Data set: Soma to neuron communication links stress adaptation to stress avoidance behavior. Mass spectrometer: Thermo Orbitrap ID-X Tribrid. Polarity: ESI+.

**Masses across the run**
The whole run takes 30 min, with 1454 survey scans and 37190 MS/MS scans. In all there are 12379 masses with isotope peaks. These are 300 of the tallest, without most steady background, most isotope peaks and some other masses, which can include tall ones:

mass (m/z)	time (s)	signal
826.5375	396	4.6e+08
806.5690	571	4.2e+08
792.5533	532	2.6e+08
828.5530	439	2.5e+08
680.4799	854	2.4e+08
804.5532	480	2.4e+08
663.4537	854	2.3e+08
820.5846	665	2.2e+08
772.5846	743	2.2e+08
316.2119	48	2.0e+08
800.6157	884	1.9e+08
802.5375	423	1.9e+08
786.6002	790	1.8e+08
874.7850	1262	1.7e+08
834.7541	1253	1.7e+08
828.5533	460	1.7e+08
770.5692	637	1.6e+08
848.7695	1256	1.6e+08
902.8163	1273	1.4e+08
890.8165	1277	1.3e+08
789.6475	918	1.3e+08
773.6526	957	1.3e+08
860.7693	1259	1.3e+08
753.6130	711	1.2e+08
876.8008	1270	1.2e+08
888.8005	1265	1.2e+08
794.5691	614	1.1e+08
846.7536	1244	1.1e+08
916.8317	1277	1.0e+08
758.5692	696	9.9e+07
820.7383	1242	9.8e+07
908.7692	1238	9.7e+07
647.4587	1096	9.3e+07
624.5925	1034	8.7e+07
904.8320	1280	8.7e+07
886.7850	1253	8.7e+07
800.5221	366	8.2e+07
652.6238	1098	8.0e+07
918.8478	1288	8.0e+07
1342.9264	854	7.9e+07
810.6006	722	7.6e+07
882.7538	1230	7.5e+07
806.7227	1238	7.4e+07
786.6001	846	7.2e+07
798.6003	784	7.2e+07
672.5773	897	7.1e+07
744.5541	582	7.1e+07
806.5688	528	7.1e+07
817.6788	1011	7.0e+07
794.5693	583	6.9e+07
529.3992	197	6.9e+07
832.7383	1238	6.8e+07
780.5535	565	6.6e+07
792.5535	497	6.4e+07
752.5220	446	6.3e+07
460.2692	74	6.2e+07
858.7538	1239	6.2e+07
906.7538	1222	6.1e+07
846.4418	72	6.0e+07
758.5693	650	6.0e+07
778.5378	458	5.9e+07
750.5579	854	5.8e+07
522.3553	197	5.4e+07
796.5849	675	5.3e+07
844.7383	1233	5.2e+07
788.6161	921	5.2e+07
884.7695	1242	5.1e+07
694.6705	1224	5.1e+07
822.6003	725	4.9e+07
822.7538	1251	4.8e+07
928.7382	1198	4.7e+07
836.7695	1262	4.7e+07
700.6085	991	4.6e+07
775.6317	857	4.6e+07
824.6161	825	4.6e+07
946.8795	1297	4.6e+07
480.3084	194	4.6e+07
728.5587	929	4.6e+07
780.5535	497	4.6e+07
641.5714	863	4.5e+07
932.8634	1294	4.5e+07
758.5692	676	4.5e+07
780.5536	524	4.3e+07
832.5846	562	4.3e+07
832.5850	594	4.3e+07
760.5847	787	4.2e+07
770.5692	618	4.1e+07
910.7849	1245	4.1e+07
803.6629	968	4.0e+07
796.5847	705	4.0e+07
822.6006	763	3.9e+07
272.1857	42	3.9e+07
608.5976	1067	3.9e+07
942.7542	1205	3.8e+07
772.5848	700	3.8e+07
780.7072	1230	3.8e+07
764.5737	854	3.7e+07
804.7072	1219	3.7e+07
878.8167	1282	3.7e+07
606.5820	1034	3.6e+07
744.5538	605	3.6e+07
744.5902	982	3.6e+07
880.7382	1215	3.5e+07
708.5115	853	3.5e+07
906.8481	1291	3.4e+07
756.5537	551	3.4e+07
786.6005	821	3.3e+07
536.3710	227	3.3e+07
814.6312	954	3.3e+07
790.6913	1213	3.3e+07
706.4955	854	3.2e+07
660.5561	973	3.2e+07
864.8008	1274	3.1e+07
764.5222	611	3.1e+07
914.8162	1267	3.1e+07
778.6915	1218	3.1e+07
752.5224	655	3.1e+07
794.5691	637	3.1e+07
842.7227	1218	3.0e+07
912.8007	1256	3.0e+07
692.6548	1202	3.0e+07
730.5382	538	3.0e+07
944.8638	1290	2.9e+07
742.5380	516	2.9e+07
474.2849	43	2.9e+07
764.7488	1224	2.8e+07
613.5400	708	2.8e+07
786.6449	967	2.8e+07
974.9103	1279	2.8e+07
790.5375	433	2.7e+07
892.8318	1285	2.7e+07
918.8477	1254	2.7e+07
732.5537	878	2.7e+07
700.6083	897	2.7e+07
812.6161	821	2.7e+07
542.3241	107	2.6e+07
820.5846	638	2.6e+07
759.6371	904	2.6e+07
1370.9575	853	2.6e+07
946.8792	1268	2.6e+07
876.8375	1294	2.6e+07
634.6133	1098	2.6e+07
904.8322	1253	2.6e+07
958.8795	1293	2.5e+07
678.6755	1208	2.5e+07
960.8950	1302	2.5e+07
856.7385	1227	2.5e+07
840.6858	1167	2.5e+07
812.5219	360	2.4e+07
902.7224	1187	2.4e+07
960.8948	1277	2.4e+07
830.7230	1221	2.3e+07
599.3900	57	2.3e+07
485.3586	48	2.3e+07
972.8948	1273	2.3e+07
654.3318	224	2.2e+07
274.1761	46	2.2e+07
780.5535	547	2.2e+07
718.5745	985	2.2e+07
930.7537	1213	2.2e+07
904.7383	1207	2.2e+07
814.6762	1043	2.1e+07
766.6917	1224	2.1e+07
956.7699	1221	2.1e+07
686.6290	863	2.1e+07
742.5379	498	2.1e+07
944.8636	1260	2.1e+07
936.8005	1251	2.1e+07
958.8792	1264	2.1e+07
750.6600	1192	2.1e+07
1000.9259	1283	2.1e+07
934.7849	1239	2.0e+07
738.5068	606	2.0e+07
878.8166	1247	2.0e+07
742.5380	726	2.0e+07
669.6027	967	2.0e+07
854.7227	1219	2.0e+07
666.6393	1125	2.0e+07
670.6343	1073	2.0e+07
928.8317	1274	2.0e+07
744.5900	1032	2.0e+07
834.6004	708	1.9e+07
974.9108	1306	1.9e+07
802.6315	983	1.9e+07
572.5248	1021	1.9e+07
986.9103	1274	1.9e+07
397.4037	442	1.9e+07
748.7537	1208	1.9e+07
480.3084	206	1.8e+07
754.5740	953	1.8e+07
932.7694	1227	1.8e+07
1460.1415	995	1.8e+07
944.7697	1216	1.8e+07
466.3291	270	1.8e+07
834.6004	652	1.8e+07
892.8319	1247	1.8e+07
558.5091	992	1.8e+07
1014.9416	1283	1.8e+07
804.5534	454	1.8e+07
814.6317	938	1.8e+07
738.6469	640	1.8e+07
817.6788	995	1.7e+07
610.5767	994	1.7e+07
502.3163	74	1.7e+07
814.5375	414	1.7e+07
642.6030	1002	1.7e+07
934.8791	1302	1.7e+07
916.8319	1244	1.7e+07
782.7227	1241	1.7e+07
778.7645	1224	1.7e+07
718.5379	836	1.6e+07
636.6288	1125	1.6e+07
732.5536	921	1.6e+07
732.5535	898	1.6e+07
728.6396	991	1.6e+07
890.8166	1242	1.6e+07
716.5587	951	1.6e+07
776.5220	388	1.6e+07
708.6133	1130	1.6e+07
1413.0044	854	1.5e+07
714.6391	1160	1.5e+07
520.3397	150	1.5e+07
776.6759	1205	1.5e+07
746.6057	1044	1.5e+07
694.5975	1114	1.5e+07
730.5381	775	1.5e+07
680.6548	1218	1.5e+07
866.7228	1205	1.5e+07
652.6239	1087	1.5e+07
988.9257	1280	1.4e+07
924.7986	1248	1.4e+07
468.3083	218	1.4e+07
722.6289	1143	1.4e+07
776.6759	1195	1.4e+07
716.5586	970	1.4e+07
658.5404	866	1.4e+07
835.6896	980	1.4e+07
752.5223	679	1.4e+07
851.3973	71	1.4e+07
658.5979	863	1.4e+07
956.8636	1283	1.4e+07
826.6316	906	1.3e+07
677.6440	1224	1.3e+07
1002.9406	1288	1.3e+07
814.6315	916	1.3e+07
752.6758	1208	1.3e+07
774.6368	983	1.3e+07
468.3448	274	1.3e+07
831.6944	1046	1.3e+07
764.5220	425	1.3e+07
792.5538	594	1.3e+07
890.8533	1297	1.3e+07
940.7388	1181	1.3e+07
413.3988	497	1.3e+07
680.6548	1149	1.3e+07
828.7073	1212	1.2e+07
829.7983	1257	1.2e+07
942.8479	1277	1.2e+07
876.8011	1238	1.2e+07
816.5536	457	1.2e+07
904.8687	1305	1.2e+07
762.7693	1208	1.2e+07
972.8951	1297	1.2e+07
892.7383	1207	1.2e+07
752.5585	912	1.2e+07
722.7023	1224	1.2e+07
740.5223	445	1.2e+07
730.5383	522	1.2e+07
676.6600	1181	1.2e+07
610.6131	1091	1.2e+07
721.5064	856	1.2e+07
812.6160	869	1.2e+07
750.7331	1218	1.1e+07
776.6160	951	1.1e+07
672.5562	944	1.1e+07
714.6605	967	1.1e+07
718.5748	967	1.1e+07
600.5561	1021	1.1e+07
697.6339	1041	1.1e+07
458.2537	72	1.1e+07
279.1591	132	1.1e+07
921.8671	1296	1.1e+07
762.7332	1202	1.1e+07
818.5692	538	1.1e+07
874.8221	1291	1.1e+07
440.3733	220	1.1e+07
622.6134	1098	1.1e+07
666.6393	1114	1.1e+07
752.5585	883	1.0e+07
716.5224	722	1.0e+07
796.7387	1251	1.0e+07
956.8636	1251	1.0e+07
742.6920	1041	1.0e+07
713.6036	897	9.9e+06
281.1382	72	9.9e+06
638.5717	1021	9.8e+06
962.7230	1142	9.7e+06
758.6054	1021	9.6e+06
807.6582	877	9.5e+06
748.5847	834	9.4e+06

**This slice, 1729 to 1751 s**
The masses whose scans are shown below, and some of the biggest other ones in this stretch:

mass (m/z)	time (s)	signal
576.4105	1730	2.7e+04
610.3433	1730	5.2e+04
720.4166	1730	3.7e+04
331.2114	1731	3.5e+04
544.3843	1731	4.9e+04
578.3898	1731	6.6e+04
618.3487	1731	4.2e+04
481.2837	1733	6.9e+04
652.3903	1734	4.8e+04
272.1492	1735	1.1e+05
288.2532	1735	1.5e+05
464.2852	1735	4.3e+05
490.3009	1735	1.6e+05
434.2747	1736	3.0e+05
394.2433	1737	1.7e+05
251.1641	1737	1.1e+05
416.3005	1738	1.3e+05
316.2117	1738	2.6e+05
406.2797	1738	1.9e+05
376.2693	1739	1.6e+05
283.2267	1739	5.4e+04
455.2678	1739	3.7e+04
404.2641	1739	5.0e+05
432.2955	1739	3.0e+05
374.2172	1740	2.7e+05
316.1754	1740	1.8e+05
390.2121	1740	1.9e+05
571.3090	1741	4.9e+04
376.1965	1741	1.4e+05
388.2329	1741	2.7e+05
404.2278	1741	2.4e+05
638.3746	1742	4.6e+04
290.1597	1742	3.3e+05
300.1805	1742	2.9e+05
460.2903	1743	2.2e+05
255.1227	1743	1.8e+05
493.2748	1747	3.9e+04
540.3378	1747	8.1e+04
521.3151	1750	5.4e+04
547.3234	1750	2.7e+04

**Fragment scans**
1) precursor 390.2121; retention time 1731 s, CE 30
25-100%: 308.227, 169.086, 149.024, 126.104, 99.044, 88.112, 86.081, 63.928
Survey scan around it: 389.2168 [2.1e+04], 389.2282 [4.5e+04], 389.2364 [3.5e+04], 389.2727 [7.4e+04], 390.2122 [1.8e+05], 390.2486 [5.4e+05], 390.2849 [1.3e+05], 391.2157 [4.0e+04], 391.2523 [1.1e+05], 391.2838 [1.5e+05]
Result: Ion formula probably C18H32NO8+. A better scan would help confirm this. Confidence 0.85. The spectrum may be mixed.
Peak formulas, by exact mass:
- 169.086 C9H13O3+
- 149.024 C8H5O3+
- 99.044 C5H7O2+
- 88.112 C5H14N+

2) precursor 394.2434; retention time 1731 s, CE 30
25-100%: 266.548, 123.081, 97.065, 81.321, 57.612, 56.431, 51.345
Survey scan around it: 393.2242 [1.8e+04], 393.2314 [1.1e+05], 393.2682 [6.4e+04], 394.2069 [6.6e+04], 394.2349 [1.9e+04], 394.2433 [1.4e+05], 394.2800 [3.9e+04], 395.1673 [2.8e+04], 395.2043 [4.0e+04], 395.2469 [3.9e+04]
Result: Ion formula probably C18H36NO8+. This ion alone may not settle the call. Some main peaks are unassigned, so the spectrum may be mixed. The spectrum may be mixed.

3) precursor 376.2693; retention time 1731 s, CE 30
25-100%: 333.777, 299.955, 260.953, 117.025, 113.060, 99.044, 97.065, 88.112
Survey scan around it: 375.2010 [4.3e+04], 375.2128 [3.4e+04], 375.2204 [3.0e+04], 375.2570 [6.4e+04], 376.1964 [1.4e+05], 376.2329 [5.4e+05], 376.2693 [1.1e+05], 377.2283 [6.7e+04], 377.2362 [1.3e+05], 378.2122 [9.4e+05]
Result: Ion formula probably C19H38NO6+. Confidence 0.68. The spectrum may be mixed.
Peak formulas, by exact mass:
- 113.060 C6H9O2+
- 99.044 C5H7O2+
- 97.065 C6H9O+
- 88.112 C5H14N+

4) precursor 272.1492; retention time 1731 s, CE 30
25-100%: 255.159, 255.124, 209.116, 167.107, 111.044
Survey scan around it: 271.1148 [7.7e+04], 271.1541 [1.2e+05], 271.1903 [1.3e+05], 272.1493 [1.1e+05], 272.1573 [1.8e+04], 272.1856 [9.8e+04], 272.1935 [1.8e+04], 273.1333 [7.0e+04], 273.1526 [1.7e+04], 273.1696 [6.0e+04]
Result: Ion formula probably C13H22NO5+. Confidence 0.83. The spectrum may be mixed.
Peak formulas, by exact mass:
- 167.107 C10H15O2+
- 111.044 C6H7O2+

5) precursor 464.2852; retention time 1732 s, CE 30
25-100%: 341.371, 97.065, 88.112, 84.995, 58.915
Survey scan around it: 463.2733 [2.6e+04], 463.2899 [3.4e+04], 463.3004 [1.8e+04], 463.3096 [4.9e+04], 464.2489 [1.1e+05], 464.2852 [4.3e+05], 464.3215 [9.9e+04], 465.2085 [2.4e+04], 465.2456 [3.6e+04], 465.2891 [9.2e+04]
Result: Ion formula probably C22H42NO9+. A better scan would help confirm this. Confidence 0.74.
Peak formulas, by exact mass:
- 97.065 C6H9O+

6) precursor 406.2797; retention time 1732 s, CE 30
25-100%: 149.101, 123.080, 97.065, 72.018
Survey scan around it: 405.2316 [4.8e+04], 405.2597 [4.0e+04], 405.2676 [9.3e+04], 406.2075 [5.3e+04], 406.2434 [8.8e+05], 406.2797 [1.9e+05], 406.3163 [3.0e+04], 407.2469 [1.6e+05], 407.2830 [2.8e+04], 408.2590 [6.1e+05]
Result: Ion formula probably C20H40NO7+. A better scan would help confirm this. Confidence 0.87. The spectrum may be mixed.
Peak formulas, by exact mass:
- 123.080 C8H11O+
- 97.065 C6H9O+

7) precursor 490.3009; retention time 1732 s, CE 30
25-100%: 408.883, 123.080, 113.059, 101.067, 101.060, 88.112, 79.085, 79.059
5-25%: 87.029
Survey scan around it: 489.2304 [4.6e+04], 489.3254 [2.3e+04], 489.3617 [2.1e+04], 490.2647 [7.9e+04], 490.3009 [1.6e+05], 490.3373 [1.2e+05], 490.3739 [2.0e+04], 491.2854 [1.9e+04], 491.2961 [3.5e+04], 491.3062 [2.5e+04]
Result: Small ions: 123.080 C8H11O+, 113.059 C6H9O2+, 101.060 C5H9O2+, 88.112 C5H14N+. The spectrum may be mixed.

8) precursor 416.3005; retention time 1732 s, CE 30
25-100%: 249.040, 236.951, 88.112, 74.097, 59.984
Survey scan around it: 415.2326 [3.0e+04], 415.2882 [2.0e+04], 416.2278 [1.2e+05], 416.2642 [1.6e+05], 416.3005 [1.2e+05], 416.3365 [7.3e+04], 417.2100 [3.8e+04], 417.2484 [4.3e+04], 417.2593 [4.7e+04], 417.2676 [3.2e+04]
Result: Ion formula probably C22H42NO6+. A better scan would help confirm this. Confidence 0.73. The spectrum may be mixed.
Peak formulas, by exact mass:
- 88.112 C5H14N+
- 74.097 C4H12N+

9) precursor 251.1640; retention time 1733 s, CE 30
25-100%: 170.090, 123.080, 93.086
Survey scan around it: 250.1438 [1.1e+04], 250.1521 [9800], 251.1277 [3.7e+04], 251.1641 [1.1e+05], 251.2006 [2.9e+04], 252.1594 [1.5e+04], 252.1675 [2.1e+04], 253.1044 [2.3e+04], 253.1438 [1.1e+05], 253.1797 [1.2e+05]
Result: Ion formula probably C15H23O3+.

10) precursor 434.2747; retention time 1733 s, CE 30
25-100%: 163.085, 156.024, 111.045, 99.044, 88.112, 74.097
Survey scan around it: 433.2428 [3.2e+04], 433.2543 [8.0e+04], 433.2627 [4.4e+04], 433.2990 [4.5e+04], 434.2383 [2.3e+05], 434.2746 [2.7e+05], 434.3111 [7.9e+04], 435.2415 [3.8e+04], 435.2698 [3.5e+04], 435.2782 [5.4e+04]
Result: Ion formula probably C21H40NO8+. A better scan would help confirm this. Confidence 0.83. The spectrum may be mixed.
Peak formulas, by exact mass:
- 111.045 C6H7O2+
- 99.044 C5H7O2+
- 88.112 C5H14N+
- 74.097 C4H12N+

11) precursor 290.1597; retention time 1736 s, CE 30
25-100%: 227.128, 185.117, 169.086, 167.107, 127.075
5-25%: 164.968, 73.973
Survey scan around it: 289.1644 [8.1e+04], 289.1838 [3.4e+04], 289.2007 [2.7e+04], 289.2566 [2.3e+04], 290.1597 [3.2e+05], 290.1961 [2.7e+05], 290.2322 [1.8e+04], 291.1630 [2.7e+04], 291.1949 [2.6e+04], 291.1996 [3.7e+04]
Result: C13H24NO6+; most likely C13H20O6 as [M+NH4]+. No structure assigned. Confidence 0.83.
Peak formulas, by exact mass:
- 185.117 C10H17O3+
- 169.086 C9H13O3+
- 167.107 C10H15O2+
- 127.075 C7H11O2+

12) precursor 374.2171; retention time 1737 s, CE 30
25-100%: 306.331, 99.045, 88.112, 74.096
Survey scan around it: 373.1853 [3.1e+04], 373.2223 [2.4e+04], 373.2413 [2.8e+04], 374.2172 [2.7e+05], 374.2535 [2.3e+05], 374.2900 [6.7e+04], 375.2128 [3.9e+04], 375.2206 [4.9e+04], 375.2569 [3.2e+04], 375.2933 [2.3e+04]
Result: Ion formula probably C18H32NO7+. A better scan would help confirm this. Confidence 0.85. The spectrum may be mixed.
Peak formulas, by exact mass:
- 99.045 C5H7O2+
- 88.112 C5H14N+
- 74.096 C4H12N+

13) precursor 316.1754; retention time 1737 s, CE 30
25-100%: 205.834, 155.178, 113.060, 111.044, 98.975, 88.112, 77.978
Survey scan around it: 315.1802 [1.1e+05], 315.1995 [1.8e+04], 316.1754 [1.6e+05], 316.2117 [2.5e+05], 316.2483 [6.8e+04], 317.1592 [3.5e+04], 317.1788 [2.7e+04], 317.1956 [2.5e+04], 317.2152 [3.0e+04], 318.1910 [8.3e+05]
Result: Ion formula probably C15H26NO6+. A better scan would help confirm this. Confidence 0.89. The spectrum may be mixed.
Peak formulas, by exact mass:
- 155.178 C11H23+
- 113.060 C6H9O2+
- 111.044 C6H7O2+
- 88.112 C5H14N+

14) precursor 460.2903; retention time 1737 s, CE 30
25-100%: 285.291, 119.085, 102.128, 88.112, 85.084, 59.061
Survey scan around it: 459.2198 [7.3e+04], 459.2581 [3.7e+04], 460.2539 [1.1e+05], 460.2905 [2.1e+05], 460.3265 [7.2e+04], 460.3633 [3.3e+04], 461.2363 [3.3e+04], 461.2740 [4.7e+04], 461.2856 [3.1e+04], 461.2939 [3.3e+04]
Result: Ion formula probably C23H42NO8+. A better scan would help confirm this. Confidence 0.83. The spectrum may be mixed.
Peak formulas, by exact mass:
- 119.085 C9H11+
- 102.128 C6H16N+
- 88.112 C5H14N+

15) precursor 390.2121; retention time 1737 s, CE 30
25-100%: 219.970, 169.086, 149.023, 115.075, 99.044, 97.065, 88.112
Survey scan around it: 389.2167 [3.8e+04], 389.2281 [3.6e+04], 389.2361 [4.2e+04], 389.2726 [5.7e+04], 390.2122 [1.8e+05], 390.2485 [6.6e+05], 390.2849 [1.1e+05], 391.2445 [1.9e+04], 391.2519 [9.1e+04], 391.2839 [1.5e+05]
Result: Ion formula probably C18H32NO8+. A better scan would help confirm this. Confidence 0.85. The spectrum may be mixed.
Peak formulas, by exact mass:
- 169.086 C9H13O3+
- 149.023 C8H5O3+
- 115.075 C6H11O2+
- 99.044 C5H7O2+
- 97.065 C6H9O+
- 88.112 C5H14N+

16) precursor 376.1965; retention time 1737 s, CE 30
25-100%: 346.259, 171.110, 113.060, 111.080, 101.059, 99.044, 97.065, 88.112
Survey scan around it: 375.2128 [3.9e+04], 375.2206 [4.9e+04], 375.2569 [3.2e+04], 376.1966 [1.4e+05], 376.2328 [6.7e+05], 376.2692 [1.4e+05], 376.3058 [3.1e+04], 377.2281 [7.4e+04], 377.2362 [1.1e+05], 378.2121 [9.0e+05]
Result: Ion formula probably C17H30NO8+. Confidence 0.85. The spectrum may be mixed.
Peak formulas, by exact mass:
- 113.060 C6H9O2+
- 111.080 C7H11O+
- 101.059 C5H9O2+
- 99.044 C5H7O2+
- 97.065 C6H9O+

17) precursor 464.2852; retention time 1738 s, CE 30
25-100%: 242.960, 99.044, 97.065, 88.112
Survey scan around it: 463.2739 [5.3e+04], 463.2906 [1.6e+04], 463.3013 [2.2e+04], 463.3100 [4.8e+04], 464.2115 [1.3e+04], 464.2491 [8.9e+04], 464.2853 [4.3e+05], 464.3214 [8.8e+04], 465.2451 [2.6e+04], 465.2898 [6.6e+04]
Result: Ion formula probably C22H42NO9+. A better scan would help confirm this. Confidence 0.74.
Peak formulas, by exact mass:
- 99.044 C5H7O2+
- 97.065 C6H9O+

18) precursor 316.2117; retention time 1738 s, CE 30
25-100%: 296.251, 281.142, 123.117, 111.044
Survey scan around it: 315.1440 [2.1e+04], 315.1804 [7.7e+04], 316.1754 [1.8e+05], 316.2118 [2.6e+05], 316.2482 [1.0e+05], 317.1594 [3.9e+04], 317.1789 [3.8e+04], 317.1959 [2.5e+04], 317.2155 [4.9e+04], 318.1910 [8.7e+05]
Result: Ion formula probably C16H30NO5+. A better scan would help confirm this. Some main peaks are unassigned, so the spectrum may be mixed. The spectrum may be mixed.

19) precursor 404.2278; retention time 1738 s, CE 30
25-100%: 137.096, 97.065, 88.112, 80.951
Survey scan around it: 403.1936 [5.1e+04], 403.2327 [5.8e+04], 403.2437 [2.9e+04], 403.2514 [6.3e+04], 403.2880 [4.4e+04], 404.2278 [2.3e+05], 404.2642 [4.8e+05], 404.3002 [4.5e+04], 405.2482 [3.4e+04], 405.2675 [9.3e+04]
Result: Ion formula probably C19H34NO8+. A better scan would help confirm this. Confidence 0.87. The spectrum may be mixed.
Peak formulas, by exact mass:
- 137.096 C9H13O+
- 97.065 C6H9O+
- 88.112 C5H14N+

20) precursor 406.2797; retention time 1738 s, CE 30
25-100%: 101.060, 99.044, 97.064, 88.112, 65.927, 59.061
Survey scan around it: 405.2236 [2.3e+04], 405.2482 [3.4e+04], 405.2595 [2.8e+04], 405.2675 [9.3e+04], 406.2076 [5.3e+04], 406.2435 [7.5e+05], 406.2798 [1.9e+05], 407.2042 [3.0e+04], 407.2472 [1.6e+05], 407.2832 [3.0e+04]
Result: Ion formula probably C20H40NO7+. A better scan would help confirm this. Confidence 0.87. The spectrum may be mixed.
Peak formulas, by exact mass:
- 101.060 C5H9O2+
- 99.044 C5H7O2+
- 97.064 C6H9O+
- 88.112 C5H14N+

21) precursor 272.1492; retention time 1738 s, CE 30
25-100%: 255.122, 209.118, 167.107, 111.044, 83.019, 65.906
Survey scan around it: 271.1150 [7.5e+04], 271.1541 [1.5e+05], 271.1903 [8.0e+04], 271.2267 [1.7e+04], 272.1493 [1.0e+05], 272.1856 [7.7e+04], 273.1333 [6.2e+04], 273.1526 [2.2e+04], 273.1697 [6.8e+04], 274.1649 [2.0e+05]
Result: Ion formula probably C13H22NO5+. Confidence 0.83.
Peak formulas, by exact mass:
- 255.122 C13H19O5+ loss of NH3
- 209.118 C12H17O3+ loss of CH5NO2
- 167.107 C10H15O2+
- 111.044 C6H7O2+

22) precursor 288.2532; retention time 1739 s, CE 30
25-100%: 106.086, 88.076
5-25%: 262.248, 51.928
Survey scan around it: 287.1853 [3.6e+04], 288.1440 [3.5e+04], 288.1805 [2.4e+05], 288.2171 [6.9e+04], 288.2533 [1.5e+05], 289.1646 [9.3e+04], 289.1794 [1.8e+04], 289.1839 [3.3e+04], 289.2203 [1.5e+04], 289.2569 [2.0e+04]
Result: Tentatively Lauryl diethanolamide, CCCCCCCCCCCC(=O)N(CCO)CCO or a related isomer (C16H33NO3, [M+H]+). Confidence 0.67. The spectrum may be mixed.
Peak formulas, by exact mass:
- 106.086 C4H12NO2+
- 88.076 C4H10NO+
Possible structures for C16H33NO3 [M+H]+ (probability):
- Lauryl diethanolamide, CCCCCCCCCCCC(=O)N(CCO)CCO 0.32
- none of these 0.68

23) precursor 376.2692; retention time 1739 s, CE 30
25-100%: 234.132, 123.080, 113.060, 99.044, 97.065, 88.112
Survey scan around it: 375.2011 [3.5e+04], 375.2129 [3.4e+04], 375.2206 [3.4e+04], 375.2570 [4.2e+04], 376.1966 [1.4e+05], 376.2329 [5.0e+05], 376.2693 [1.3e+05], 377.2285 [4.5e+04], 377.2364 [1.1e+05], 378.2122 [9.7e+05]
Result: Ion formula probably C19H38NO6+. A better scan would help confirm this. Confidence 0.72. The spectrum may be mixed.
Peak formulas, by exact mass:
- 234.132 C10H20NO5+
- 123.080 C8H11O+
- 113.060 C6H9O2+
- 99.044 C5H7O2+
- 97.065 C6H9O+
- 88.112 C5H14N+

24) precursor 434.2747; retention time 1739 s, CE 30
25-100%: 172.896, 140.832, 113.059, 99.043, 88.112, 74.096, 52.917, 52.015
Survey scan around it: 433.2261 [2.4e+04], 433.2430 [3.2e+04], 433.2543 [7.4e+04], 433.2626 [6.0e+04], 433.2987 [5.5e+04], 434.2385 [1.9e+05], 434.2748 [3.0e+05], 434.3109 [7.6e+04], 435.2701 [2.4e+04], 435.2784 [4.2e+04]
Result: Ion formula probably C21H40NO8+. A better scan would help confirm this. Confidence 0.83.
Peak formulas, by exact mass:
- 113.059 C6H9O2+
- 99.043 C5H7O2+
- 88.112 C5H14N+
- 74.096 C4H12N+

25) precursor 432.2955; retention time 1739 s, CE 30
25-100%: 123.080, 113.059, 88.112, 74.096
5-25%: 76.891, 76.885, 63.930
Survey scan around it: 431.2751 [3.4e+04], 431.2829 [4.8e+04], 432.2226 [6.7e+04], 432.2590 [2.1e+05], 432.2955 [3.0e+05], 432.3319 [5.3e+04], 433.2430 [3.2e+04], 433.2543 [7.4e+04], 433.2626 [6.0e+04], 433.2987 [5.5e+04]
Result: Formula candidates: C22H42NO7+, score 0.79. Assuming C22H42NO7+: assigned product ions: 123.080 C8H11O+, 113.059 C6H9O2+, 88.112 C5H14N+, 74.096 C4H12N+. The spectrum may be mixed.

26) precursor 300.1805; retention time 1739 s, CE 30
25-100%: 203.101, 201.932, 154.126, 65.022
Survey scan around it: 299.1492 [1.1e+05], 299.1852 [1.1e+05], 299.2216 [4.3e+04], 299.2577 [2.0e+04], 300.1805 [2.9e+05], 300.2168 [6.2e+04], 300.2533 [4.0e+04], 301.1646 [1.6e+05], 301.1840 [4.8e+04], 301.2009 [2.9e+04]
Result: Ion formula probably C15H26NO5+. A better scan would help confirm this. Some main peaks are unassigned, so the spectrum may be mixed.

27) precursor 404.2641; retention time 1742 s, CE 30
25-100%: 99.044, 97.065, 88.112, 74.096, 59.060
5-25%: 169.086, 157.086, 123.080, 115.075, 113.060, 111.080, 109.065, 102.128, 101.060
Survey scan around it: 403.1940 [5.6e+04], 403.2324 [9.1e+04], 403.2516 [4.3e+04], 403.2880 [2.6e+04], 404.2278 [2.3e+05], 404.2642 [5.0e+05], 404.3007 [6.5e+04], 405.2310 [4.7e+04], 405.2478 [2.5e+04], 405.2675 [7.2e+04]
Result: Ion formula probably C20H38NO7+. Confidence 0.54.
Peak formulas, by exact mass:
- 169.086 C9H13O3+
- 157.086 C8H13O3+
- 123.080 C8H11O+
- 115.075 C6H11O2+
- 113.060 C6H9O2+
- 111.080 C7H11O+
- 109.065 C7H9O+
- 102.128 C6H16N+
- 101.060 C5H9O2+
- 99.044 C5H7O2+
- 97.065 C6H9O+
- 88.112 C5H14N+
- 74.096 C4H12N+

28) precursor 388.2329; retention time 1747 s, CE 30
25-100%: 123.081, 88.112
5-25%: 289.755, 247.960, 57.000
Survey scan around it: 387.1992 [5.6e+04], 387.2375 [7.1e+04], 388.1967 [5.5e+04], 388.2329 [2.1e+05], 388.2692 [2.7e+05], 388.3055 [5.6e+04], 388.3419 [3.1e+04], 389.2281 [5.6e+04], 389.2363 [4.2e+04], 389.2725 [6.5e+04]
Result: Ion formula probably C19H34NO7+. Confidence 0.90. The spectrum may be mixed.
Peak formulas, by exact mass:
- 123.081 C8H11O+
- 88.112 C5H14N+

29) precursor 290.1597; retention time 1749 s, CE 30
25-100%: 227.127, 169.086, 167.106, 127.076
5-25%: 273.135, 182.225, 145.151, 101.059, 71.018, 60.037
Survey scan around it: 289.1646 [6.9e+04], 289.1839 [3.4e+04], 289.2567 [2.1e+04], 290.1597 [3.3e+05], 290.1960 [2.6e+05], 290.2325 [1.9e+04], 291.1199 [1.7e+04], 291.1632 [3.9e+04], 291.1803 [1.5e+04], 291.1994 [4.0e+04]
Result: C13H24NO6+; most likely C13H20O6 as [M+NH4]+. No structure assigned. Confidence 0.82.
Peak formulas, by exact mass:
- 227.127 C12H19O4+ loss of CH5NO2
- 169.086 C9H13O3+
- 167.106 C10H15O2+
- 127.076 C7H11O2+
- 101.059 C5H9O2+

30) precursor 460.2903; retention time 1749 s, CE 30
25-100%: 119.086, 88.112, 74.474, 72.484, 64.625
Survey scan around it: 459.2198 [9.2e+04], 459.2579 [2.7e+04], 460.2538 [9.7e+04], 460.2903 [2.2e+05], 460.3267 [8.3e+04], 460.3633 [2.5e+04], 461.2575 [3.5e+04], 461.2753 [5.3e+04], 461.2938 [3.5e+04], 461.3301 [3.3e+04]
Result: Ion formula probably C23H42NO8+. A better scan would help confirm this. Confidence 0.86. The spectrum may be mixed.
Peak formulas, by exact mass:
- 119.086 C9H11+
- 88.112 C5H14N+

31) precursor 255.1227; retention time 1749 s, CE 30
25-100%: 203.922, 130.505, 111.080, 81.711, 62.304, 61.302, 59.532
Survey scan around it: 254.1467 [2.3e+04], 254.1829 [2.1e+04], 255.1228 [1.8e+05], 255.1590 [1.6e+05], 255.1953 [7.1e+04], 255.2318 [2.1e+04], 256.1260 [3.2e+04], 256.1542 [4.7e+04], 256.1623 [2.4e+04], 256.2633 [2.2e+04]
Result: Ion formula probably C13H19O5+. A better scan would help confirm this. Some main peaks are unassigned, so the spectrum may be mixed. The spectrum may be mixed.

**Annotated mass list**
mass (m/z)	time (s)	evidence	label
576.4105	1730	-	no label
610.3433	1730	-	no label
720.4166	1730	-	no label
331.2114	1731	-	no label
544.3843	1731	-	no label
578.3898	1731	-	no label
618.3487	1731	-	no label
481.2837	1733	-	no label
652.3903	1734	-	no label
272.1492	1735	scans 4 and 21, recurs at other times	tentatively C13H22NO5+ (the spectrum may be mixed) (perhaps background, or a peak's tail)
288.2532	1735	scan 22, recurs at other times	tentatively Lauryl diethanolamide or an isomer, C16H33NO3 [M+H]+ (the spectrum may be mixed), usually a lab contaminant (perhaps background, or a peak's tail)
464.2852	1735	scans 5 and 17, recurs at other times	tentatively C22H42NO9+ (perhaps background, or a peak's tail)
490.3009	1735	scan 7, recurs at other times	no label (perhaps background, or a peak's tail)
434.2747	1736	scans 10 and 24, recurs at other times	tentatively C21H40NO8+ (the spectrum may be mixed) (perhaps background, or a peak's tail)
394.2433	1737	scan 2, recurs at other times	tentatively C18H36NO8+ (the spectrum may be mixed) (perhaps background, or a peak's tail)
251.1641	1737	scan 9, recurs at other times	tentatively C15H23O3+ (perhaps background, or a peak's tail)
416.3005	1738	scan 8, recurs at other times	tentatively C22H42NO6+ (the spectrum may be mixed) (perhaps background, or a peak's tail)
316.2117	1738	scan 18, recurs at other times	tentatively C16H30NO5+ (the spectrum may be mixed) (perhaps background, or a peak's tail)
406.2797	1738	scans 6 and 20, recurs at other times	tentatively C20H40NO7+ (the spectrum may be mixed) (perhaps background, or a peak's tail)
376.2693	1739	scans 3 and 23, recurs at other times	tentatively C19H38NO6+ (the spectrum may be mixed) (perhaps background, or a peak's tail)
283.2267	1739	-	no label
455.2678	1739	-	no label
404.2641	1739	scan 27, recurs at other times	tentatively C20H38NO7+ (perhaps background, or a peak's tail)
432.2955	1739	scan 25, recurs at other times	no label (perhaps background, or a peak's tail)
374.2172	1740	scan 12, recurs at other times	tentatively C18H32NO7+ (the spectrum may be mixed) (perhaps background, or a peak's tail)
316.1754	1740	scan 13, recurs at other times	tentatively C15H26NO6+ (the spectrum may be mixed) (perhaps background, or a peak's tail)
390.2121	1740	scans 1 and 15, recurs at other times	tentatively C18H32NO8+ (the spectrum may be mixed) (perhaps background, or a peak's tail)
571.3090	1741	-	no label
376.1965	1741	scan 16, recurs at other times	tentatively C17H30NO8+ (the spectrum may be mixed) (perhaps background, or a peak's tail)
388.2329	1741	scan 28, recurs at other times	tentatively C19H34NO7+ (the spectrum may be mixed) (perhaps background, or a peak's tail)
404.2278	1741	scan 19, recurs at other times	tentatively C19H34NO8+ (the spectrum may be mixed) (perhaps background, or a peak's tail)
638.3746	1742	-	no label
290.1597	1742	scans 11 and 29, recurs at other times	probably C13H20O6 [M+NH4]+ (perhaps background, or a peak's tail)
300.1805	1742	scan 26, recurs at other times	tentatively C15H26NO5+ (the spectrum may be mixed) (perhaps background, or a peak's tail)
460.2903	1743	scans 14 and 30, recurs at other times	tentatively C23H42NO8+ (the spectrum may be mixed) (perhaps background, or a peak's tail)
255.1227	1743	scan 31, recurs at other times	tentatively C13H19O5+ (the spectrum may be mixed) (perhaps background, or a peak's tail)
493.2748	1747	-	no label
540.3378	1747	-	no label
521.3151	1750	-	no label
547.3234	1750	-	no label